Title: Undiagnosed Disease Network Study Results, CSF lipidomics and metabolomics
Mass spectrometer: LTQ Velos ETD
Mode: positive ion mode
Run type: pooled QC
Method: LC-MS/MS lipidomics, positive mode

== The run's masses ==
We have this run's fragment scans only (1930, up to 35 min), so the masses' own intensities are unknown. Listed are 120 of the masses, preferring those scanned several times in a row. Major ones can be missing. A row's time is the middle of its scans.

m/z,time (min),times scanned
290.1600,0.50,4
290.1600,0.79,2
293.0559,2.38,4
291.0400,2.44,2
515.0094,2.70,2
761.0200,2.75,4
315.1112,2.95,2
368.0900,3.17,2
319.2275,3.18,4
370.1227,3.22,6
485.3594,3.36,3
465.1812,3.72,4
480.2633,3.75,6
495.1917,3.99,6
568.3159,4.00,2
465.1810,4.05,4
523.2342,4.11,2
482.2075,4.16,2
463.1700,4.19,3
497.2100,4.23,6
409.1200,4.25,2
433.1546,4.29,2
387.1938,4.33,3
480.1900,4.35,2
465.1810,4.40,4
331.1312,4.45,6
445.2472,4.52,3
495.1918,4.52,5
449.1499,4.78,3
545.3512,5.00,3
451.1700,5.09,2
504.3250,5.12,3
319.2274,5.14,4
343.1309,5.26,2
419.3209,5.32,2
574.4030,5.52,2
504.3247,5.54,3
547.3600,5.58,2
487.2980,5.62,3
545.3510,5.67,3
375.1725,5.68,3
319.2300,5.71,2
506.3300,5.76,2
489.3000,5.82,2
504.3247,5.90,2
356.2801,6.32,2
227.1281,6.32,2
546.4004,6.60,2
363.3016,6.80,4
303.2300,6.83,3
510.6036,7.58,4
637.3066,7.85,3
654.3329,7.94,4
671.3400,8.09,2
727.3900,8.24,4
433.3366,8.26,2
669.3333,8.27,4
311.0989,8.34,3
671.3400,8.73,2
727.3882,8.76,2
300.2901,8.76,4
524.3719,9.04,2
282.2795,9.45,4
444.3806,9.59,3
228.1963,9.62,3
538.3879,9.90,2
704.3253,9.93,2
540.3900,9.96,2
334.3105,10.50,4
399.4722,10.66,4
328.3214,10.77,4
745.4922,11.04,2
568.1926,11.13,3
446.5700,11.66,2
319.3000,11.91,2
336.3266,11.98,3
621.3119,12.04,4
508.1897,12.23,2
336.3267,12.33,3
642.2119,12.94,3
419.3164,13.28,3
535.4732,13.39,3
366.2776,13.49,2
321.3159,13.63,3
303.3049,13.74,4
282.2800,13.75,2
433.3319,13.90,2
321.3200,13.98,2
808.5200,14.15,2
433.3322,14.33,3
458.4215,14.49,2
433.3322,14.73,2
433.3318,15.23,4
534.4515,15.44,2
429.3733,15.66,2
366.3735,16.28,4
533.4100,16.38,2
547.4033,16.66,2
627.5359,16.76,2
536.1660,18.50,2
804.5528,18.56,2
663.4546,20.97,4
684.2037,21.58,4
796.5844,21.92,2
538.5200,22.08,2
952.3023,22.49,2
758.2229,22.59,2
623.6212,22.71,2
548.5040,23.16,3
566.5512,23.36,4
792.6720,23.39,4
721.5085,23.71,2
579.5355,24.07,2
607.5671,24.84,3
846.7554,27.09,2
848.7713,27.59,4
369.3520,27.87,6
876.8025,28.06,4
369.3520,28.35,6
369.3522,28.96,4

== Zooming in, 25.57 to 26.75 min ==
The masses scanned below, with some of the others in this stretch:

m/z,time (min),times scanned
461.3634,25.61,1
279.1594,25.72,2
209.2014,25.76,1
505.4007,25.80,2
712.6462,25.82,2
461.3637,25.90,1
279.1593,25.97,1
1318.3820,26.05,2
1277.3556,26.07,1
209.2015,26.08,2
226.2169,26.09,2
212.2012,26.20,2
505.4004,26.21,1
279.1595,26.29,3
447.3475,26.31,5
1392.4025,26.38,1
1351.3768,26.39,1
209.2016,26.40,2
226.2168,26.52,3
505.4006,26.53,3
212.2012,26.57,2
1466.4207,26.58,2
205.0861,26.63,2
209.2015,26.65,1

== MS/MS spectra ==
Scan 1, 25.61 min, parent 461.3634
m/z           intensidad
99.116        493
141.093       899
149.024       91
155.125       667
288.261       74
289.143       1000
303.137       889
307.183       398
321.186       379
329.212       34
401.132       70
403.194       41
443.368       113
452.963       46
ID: The ion is C29H49O4+. A better scan would help confirm this. Some main peaks are unassigned, so the spectrum may be mixed.

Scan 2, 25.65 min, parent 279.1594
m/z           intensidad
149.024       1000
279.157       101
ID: Likely formula C16H22O4 ([M+H]+, ion C16H23O4+). Likely class: Benzene and substituted derivatives.
Candidates for C16H22O4 [M+H]+, with the chance of each:
  30% Dibutyl phthalate, CCCCOC(=O)c1ccccc1C(=O)OCCCC
  7% Octyl hydrogen phthalate, CCCCCCCCOC(=O)c1ccccc1C(=O)O
  6% Diisobutyl phthalate, CC(C)COC(=O)c1ccccc1C(=O)OCC(C)C
  57% something else
Peak formulas, by exact mass:
  149.024 C8H5O3+
  279.157 precursor

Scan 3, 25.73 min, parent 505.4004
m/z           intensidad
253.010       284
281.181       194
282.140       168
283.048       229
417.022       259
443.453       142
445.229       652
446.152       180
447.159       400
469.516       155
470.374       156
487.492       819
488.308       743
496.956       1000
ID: Best ion formula, uncertain: C30H53N2O4+. A better scan would help confirm this.

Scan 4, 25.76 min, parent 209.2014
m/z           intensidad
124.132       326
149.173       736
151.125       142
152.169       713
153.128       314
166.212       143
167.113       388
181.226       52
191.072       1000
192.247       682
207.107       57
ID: The ion is C13H25N2+. A better scan would help confirm this.

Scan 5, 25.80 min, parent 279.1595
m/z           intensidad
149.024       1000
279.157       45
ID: Likely formula C16H22O4 ([M+H]+, ion C16H23O4+). Likely class: Benzene and substituted derivatives.
Candidates for C16H22O4 [M+H]+, with the chance of each:
  30% Dibutyl phthalate, CCCCOC(=O)c1ccccc1C(=O)OCCCC
  7% Diisobutyl phthalate, CC(C)COC(=O)c1ccccc1C(=O)OCC(C)C
  7% Octyl hydrogen phthalate, CCCCCCCCOC(=O)c1ccccc1C(=O)O
  56% something else
Peak formulas, by exact mass:
  149.024 C8H5O3+
  279.157 precursor

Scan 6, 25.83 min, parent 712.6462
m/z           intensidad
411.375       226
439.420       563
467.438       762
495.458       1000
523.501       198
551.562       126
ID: The ion is C43H86NO6+. A better scan would help confirm this.

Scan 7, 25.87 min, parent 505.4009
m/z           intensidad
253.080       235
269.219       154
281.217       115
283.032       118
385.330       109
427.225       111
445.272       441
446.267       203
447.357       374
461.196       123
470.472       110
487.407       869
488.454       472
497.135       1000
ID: Best ion formula, uncertain: C30H53N2O4+. A better scan would help confirm this.

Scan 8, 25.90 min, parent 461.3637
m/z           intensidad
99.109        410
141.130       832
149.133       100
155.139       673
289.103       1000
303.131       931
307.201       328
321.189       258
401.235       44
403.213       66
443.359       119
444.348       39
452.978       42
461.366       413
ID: The ion is C29H49O4+. A better scan would help confirm this. Some main peaks are unassigned, so the spectrum may be mixed.

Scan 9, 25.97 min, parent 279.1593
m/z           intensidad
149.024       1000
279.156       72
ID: Likely formula C16H22O4 ([M+H]+, ion C16H23O4+). Likely class: Benzene and substituted derivatives.
Peak formulas, by exact mass:
  149.024 C8H5O3+

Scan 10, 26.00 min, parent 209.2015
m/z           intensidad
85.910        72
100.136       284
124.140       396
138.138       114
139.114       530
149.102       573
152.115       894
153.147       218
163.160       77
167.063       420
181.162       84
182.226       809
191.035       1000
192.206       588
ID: The ion is C13H25N2+. A better scan would help confirm this.

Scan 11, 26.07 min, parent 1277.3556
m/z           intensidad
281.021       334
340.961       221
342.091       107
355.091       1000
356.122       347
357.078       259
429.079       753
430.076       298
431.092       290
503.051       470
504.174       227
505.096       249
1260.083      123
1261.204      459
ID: Reads as siloxane background ion. A better scan would help confirm this.

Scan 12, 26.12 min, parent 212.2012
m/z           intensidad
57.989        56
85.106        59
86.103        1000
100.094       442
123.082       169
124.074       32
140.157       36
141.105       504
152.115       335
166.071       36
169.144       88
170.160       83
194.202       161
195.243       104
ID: Best ion formula, uncertain: C13H26NO+. Some main peaks are unassigned, so the spectrum may be mixed.

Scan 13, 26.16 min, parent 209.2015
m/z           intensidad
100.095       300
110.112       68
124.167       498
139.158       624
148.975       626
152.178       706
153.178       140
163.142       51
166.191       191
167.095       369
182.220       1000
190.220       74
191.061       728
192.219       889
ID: The ion is C13H25N2+. A better scan would help confirm this.

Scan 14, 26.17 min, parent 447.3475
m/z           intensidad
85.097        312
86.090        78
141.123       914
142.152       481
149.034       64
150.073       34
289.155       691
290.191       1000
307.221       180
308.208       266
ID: Best ion formula, uncertain: C28H47O4+. Some main peaks are unassigned, so the spectrum may be mixed.

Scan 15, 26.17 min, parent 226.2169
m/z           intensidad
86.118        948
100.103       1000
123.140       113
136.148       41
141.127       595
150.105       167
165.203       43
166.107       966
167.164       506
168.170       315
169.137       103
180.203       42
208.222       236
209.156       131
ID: Best ion formula, uncertain: C14H28NO+. A better scan would help confirm this.

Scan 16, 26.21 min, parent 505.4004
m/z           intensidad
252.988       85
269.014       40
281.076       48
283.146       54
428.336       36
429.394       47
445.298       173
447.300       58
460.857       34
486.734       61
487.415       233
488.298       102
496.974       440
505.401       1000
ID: Best ion formula, uncertain: C30H53N2O4+. A better scan would help confirm this.

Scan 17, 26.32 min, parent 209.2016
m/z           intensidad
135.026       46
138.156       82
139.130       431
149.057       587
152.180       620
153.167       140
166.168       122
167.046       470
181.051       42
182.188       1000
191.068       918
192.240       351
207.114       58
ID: The ion is C13H25N2+. A better scan would help confirm this.

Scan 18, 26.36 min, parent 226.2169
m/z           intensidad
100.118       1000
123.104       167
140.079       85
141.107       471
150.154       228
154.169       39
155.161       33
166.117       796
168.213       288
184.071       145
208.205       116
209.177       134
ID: Best ion formula, uncertain: C14H28NO+. A better scan would help confirm this.

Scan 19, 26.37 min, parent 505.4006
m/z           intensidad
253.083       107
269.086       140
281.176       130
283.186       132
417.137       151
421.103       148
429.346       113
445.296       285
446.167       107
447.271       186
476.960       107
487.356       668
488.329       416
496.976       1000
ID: Best ion formula, uncertain: C30H53N2O4+. A better scan would help confirm this.

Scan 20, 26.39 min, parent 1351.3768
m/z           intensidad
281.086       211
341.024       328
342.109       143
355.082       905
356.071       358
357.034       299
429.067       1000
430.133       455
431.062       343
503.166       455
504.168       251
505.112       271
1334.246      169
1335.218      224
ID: Reads as siloxane background ion. A better scan would help confirm this.

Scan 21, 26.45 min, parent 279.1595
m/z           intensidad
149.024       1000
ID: Likely formula C16H22O4 ([M+H]+, ion C16H23O4+). Likely class: Benzene and substituted derivatives.
Peak formulas, by exact mass:
  149.024 C8H5O3+

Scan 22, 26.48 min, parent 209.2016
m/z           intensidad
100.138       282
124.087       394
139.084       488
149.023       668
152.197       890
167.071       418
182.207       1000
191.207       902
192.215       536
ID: The ion is C13H25N2+. A better scan would help confirm this.

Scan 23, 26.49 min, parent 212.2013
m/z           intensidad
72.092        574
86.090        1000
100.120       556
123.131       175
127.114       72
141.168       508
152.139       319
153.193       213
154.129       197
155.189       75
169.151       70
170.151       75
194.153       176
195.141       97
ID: Best ion formula, uncertain: C13H26NO+. Some main peaks are unassigned, so the spectrum may be mixed.

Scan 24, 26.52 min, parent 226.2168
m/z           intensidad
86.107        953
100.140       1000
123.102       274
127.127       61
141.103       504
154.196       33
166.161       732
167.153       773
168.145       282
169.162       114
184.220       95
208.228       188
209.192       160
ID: Best ion formula, uncertain: C14H28NO+. A better scan would help confirm this.

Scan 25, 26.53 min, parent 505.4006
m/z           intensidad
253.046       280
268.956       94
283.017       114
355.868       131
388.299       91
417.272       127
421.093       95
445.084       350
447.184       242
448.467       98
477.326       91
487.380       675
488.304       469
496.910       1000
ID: Best ion formula, uncertain: C30H53N2O4+. A better scan would help confirm this.

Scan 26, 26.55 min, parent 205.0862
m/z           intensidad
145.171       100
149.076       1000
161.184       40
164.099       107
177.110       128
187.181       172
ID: Best ion formula, uncertain: C12H13O3+. A better scan would help confirm this. Some main peaks are unassigned, so the spectrum may be mixed.

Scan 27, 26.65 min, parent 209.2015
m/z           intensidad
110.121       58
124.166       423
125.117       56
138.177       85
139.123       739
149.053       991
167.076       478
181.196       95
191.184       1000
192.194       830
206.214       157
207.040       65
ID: The ion is C13H25N2+. A better scan would help confirm this.

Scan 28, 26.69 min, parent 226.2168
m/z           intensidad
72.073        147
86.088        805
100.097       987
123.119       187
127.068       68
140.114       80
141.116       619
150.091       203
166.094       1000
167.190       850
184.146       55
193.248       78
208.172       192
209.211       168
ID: Best ion formula, uncertain: C14H28NO+. A better scan would help confirm this.

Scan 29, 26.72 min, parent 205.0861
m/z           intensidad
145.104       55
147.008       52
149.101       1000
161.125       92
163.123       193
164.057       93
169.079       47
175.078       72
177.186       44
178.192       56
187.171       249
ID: Best ion formula, uncertain: C12H13O3+. A better scan would help confirm this. Some main peaks are unassigned, so the spectrum may be mixed.

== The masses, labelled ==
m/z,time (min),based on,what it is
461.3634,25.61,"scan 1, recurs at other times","probably C29H49O4+ (the spectrum may be mixed) (perhaps background, or a peak's tail)"
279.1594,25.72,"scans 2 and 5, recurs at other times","probably C16H22O4 [M+H]+ (perhaps background, or a peak's tail)"
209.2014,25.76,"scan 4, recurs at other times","probably C13H25N2+ (perhaps background, or a peak's tail)"
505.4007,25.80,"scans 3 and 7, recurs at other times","tentatively C30H53N2O4+ (perhaps background, or a peak's tail)"
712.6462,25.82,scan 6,probably C43H86NO6+
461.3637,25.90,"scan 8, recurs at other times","probably C29H49O4+ (the spectrum may be mixed) (perhaps background, or a peak's tail)"
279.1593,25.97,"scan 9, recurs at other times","probably C16H22O4 [M+H]+ (perhaps background, or a peak's tail)"
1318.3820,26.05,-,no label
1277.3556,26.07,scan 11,probably a siloxane background ion
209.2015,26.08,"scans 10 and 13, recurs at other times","probably C13H25N2+ (perhaps background, or a peak's tail)"
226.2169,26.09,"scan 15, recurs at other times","tentatively C14H28NO+ (perhaps background, or a peak's tail)"
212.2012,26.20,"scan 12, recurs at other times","tentatively C13H26NO+ (the spectrum may be mixed) (perhaps background, or a peak's tail)"
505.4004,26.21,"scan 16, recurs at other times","tentatively C30H53N2O4+ (perhaps background, or a peak's tail)"
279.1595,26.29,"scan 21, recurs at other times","probably C16H22O4 [M+H]+ (perhaps background, or a peak's tail)"
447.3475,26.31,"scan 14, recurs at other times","tentatively C28H47O4+ (the spectrum may be mixed) (perhaps background, or a peak's tail)"
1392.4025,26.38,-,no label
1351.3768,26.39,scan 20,probably a siloxane background ion
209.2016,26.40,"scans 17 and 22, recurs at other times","probably C13H25N2+ (perhaps background, or a peak's tail)"
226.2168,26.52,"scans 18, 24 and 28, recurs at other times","tentatively C14H28NO+ (perhaps background, or a peak's tail)"
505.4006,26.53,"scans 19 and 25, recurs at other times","tentatively C30H53N2O4+ (perhaps background, or a peak's tail)"
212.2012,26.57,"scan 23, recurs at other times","tentatively C13H26NO+ (the spectrum may be mixed) (perhaps background, or a peak's tail)"
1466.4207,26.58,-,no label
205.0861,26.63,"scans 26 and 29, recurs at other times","tentatively C12H13O3+ (the spectrum may be mixed) (perhaps background, or a peak's tail)"
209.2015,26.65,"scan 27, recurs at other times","probably C13H25N2+ (perhaps background, or a peak's tail)"